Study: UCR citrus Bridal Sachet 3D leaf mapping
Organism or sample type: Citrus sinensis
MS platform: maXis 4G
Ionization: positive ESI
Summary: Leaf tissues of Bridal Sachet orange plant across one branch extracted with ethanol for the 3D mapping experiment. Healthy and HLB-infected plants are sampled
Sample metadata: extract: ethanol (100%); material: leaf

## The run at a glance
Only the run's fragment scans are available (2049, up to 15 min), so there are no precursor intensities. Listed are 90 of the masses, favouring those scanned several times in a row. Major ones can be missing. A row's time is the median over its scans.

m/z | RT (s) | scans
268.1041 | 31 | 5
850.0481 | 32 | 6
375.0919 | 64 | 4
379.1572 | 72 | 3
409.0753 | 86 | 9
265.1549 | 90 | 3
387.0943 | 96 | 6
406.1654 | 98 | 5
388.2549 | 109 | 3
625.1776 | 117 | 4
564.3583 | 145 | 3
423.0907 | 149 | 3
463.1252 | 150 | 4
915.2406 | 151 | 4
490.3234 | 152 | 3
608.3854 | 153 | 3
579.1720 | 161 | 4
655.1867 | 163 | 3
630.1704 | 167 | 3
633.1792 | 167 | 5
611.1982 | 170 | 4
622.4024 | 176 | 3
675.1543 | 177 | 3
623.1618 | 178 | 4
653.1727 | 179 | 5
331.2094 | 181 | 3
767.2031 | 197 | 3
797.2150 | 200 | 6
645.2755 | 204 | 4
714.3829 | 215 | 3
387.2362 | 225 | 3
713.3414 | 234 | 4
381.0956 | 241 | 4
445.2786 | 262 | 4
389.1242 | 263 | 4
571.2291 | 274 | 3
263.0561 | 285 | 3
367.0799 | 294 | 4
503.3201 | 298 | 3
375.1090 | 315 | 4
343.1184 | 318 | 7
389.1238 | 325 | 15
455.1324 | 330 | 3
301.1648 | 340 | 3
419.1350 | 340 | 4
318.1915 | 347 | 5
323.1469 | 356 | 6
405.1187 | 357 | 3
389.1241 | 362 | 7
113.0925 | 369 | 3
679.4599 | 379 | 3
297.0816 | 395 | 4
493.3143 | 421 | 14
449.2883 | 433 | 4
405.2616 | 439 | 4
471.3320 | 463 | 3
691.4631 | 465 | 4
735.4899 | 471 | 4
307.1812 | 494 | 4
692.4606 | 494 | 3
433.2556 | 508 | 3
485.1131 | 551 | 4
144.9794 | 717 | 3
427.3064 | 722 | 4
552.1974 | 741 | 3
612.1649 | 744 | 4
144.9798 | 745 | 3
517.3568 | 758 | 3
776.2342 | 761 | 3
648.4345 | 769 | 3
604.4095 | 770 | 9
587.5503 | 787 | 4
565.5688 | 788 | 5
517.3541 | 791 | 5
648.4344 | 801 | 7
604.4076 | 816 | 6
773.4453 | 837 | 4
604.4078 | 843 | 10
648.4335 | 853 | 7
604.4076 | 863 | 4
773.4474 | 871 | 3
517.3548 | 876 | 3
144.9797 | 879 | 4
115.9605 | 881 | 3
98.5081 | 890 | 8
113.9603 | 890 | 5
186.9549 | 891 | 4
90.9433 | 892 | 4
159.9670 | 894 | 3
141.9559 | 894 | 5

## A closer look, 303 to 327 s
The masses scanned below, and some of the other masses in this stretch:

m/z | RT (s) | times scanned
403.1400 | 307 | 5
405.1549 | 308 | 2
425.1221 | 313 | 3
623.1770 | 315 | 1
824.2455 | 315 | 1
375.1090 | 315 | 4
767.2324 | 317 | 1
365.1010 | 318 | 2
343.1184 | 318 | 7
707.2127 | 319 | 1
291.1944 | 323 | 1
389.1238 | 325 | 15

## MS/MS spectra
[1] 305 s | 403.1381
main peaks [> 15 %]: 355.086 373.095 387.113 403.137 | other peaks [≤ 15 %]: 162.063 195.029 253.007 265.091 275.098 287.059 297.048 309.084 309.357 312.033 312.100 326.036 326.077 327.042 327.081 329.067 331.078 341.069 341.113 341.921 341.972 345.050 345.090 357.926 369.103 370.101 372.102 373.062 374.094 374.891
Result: Ion C21H23O8+, likely [M+H]+ of C21H22O8; structure open.

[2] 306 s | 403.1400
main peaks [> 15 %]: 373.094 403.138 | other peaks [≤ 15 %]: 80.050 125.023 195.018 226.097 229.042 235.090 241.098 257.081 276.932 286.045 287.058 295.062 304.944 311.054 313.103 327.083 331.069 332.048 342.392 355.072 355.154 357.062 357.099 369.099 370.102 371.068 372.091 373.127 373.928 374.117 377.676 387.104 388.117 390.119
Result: Tentatively Nobiletin, COc1ccc(-c2cc(=O)c3c(OC)c(OC)c(OC)c(OC)c3o2)cc1OC or a related isomer (C21H22O8, [M+H]+). A better scan would help confirm this.
Peaks:
m/z 125.023 C6H5O3+
m/z 241.098 C19H13+
m/z 257.081 C15H13O4+
m/z 313.103 C18H17O5+ (C3H6O3 lost)
m/z 327.083 C18H15O6+ (C3H8O2 lost)
m/z 357.099 C19H17O7+ (C2H6O lost)
m/z 369.099 C20H17O7+
m/z 373.094 C19H17O8+ (C2H6 lost)
m/z 373.127 C20H21O7+ (CH2O lost)
m/z 387.104 C20H19O8+ (CH4 lost)
m/z 403.138 precursor
Ranked candidates for C21H22O8 [M+H]+:
0.10 Nobiletin, COc1ccc(-c2cc(=O)c3c(OC)c(OC)c(OC)c(OC)c3o2)cc1OC
0.08 2-(2,6-dimethoxyphenyl)-5,6,7,8-tetramethoxychromen-4-one, COc1cccc(OC)c1-c1cc(=O)c2c(OC)c(OC)c(OC)c(OC)c2o1
0.82 not listed

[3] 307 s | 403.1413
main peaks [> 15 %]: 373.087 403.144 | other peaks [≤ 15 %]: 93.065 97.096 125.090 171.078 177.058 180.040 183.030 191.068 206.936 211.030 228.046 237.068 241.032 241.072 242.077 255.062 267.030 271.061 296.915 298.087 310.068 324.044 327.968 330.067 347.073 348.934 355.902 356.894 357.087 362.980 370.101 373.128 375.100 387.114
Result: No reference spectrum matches. Formula: undetermined. Mass differences fit CH2O to 373.128.

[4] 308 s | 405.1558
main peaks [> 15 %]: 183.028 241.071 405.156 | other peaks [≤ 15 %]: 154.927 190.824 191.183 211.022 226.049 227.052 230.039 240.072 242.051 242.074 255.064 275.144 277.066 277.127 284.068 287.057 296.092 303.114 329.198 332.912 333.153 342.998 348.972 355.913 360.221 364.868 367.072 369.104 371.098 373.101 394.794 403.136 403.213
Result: Ion C21H25O8+, likely [M+H]+ of C21H24O8; structure open. A better scan would help confirm this.
Peaks:
m/z 183.028 C8H7O5+
m/z 211.022 C9H7O6+
m/z 241.071 C11H13O6+
m/z 255.064 C15H11O4+
m/z 275.144 C20H19O+
m/z 405.156 precursor
Ranked candidates for C21H24O8 [M+H]+:
0.36 Citromitin, COc1ccc(C2CC(=O)c3c(OC)c(OC)c(OC)c(OC)c3O2)cc1OC
0.06 COc1c(C)cc(C2CC(=O)c3c(OC)c(OC)c(OC)c(OC)c3O2)cc1O
0.58 not listed

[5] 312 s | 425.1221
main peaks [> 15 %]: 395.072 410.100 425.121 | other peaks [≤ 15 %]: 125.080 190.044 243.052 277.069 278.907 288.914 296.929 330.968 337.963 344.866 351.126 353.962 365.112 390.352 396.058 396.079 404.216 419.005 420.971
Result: Ion formula C21H22NaO8+; adduct and structure open. A better scan would help confirm this.

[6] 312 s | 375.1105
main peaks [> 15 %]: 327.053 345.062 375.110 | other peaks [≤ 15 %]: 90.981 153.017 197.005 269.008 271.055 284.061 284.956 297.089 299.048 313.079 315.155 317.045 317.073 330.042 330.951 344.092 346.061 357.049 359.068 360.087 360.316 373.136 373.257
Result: Ion C19H19O8+, likely [M+H]+ of C19H18O8; structure open.

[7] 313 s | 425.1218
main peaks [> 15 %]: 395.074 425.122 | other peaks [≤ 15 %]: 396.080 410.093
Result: Ion C21H22NaO8+, likely [M+Na]+ of C21H22O8; structure open. Likely class: Flavonoids. A better scan would help confirm this.
Peaks:
m/z 395.074 C19H16NaO8+ (C2H6 lost)
m/z 425.122 precursor

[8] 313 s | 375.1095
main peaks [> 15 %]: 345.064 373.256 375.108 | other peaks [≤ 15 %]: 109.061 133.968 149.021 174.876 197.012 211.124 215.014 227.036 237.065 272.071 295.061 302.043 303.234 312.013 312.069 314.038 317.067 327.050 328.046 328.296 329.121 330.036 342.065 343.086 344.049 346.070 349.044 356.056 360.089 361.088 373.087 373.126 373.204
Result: Ion formula C19H19O8+; adduct and structure open. A better scan would help confirm this.

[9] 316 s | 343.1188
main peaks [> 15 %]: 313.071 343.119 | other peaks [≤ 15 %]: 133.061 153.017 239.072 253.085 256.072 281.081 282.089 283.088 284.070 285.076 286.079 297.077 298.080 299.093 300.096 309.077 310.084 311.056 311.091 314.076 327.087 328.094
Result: C19H18O6, seen as [M+H]+. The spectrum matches Scutellarein tetramethyl ether, COc1ccc(-c2cc(=O)c3c(OC)c(OC)c(OC)cc3o2)cc1 (MSI level 2). Compound class: Phenylpropanoids and polyketides > Flavonoids.
Peaks:
m/z 153.017 C7H5O4+
m/z 239.072 C15H11O3+
m/z 253.085 C16H13O3+ (C3H6O3 lost)
m/z 281.081 C17H13O4+ (C2H6O2 lost)
m/z 285.076 C16H13O5+ (C3H6O lost)
m/z 297.077 C17H13O5+ (C2H6O lost)
m/z 299.093 C17H15O5+ (C2H4O lost)
m/z 309.077 C18H13O5+
m/z 311.091 C18H15O5+ (CH4O lost)
m/z 313.071 C17H13O6+ (C2H6 lost)
m/z 327.087 C18H15O6+ (CH4 lost)
m/z 343.119 precursor

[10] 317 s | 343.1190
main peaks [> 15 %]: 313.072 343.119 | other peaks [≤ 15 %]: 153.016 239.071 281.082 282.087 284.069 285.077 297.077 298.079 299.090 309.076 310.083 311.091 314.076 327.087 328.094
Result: Level 2: Scutellarein tetramethyl ether | C19H18O6 | [M+H]+ | COc1ccc(-c2cc(=O)c3c(OC)c(OC)c(OC)cc3o2)cc1. Belongs to Phenylpropanoids and polyketides > Flavonoids.
Peaks:
m/z 153.016 C7H5O4+
m/z 239.071 C15H11O3+
m/z 281.082 C17H13O4+ (C2H6O2 lost)
m/z 285.077 C16H13O5+ (C3H6O lost)
m/z 297.077 C17H13O5+ (C2H6O lost)
m/z 299.090 C17H15O5+ (C2H4O lost)
m/z 309.076 C18H13O5+
m/z 311.091 C18H15O5+ (CH4O lost)
m/z 313.072 C17H13O6+ (C2H6 lost)
m/z 327.087 C18H15O6+ (CH4 lost)
m/z 343.119 precursor

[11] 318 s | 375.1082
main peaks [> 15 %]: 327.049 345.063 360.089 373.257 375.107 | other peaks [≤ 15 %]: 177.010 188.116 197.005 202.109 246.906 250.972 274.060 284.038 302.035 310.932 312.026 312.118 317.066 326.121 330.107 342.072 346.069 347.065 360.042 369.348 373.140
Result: Ion C19H19O8+, likely [M+H]+ of C19H18O8; structure open.

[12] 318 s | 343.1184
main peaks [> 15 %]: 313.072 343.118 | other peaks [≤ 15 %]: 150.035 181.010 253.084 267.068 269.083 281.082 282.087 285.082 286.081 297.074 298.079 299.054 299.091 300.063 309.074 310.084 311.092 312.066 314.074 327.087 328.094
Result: Tentative: Scutellarein tetramethyl ether (C19H18O6, [M+H]+), c1cc(OC)ccc1-c1cc(=O)c2c(OC)c(OC)c(OC)cc2o1, or a close isomer. Belongs to Phenylpropanoids and polyketides / Flavonoids.
Peaks:
m/z 253.084 C16H13O3+ (C3H6O3 lost)
m/z 281.082 C17H13O4+ (C2H6O2 lost)
m/z 297.074 C17H13O5+ (C2H6O lost)
m/z 299.054 C16H11O6+ (C3H8 lost)
m/z 299.091 C17H15O5+ (C2H4O lost)
m/z 309.074 C18H13O5+
m/z 311.092 C18H15O5+ (CH4O lost)
m/z 313.072 C17H13O6+ (C2H6 lost)
m/z 327.087 C18H15O6+ (CH4 lost)
m/z 343.118 precursor

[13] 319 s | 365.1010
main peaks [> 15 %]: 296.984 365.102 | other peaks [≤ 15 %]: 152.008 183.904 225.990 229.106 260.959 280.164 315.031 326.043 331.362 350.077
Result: Appears at about the same time as scan 9, and together they fit one molecule, C19H18O6, as [M+H]+ there and [M+Na]+ here. So this ion is probably C19H18NaO6+.

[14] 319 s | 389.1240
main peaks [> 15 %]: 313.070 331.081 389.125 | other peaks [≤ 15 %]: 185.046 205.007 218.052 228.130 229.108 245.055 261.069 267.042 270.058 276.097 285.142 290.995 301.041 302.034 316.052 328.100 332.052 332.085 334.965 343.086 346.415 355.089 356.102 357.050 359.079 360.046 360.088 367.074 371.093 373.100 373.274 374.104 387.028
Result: Ion formula C20H21O8+; adduct and structure open. A better scan would help confirm this.

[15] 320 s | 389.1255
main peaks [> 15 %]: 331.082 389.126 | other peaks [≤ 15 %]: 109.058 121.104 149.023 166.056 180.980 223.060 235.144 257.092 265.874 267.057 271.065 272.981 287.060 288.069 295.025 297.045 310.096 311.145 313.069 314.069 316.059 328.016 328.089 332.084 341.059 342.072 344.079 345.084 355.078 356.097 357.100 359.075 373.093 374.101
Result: Tentatively Artemetin, COc1ccc(-c2oc3cc(OC)c(OC)c(O)c3c(=O)c2OC)cc1OC or a related isomer (C20H20O8, [M+H]+). Likely class: Flavonoids.
Peaks:
m/z 149.023 C8H5O3+
m/z 223.060 C11H11O5+
m/z 313.069 C17H13O6+ (C3H8O2 lost)
m/z 331.082 C17H15O7+ (C3H6O lost)
m/z 355.078 C19H15O7+
m/z 359.075 C18H15O8+ (C2H6 lost)
m/z 373.093 C19H17O8+ (CH4 lost)
m/z 389.126 precursor

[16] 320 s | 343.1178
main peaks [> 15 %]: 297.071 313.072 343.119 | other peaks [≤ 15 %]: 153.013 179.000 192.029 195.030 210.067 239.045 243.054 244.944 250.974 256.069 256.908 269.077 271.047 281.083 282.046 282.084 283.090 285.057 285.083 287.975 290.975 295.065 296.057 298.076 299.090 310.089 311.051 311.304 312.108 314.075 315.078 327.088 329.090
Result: Ion C19H19O6+, likely [M+H]+ of C19H18O6; structure open.

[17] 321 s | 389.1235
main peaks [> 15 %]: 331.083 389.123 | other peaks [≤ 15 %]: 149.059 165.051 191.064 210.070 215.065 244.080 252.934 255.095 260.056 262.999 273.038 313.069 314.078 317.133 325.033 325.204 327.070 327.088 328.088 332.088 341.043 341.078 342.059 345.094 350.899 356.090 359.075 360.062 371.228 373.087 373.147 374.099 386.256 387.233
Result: Tentatively Artemetin, COc1ccc(-c2oc3cc(OC)c(OC)c(O)c3c(=O)c2OC)cc1OC or a related isomer (C20H20O8, [M+H]+). Likely class: Flavonoids.
Peaks:
m/z 149.059 C9H9O2+
m/z 273.038 C14H9O6+
m/z 313.069 C17H13O6+ (C3H8O2 lost)
m/z 327.088 C18H15O6+ (C2H6O2 lost)
m/z 331.083 C17H15O7+ (C3H6O lost)
m/z 345.094 C18H17O7+ (C2H4O lost)
m/z 359.075 C18H15O8+ (C2H6 lost)
m/z 389.123 precursor
Ranked candidates for C20H20O8 [M+H]+:
0.26 Artemetin, COc1ccc(-c2oc3cc(OC)c(OC)c(O)c3c(=O)c2OC)cc1OC
0.04 Myricetin 3,7,3',4',5'-O-Methylether, COc1cc(O)c2c(=O)c(OC)c(-c3cc(OC)c(OC)c(OC)c3)oc2c1
0.70 not listed

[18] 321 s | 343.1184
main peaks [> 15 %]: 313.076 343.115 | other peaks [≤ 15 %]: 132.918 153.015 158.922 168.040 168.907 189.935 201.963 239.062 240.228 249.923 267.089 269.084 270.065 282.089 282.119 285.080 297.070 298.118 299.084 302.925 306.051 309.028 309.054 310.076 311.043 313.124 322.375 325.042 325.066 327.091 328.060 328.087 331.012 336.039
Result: Ion formula probably C19H19O6+.

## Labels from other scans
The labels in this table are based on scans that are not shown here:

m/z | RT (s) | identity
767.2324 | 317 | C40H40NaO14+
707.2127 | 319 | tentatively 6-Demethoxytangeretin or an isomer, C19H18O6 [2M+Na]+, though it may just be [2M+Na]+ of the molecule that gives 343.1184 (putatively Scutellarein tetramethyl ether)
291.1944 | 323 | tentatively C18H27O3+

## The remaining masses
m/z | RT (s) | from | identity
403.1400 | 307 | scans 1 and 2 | tentatively Nobiletin or an isomer, C21H22O8 [M+H]+
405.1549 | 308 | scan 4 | probably C21H24O8 [M+H]+
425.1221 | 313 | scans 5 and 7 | probably C21H22O8 [M+Na]+
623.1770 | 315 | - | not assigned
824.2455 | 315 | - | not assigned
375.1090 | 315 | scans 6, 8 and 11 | probably C19H18O8 [M+H]+
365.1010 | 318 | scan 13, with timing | probably [M+Na]+ of the molecule that gives 343.1184 (putatively Scutellarein tetramethyl ether)
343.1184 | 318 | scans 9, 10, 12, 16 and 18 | putatively Scutellarein tetramethyl ether, C19H18O6 [M+H]+
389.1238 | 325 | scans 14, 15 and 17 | tentatively Artemetin or an isomer, C20H20O8 [M+H]+

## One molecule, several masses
- At 318 s, 2 masses probably come from one molecule, putatively Scutellarein tetramethyl ether (C19H18O6): 343.1184 [M+H]+ and 365.1010 [M+Na]+.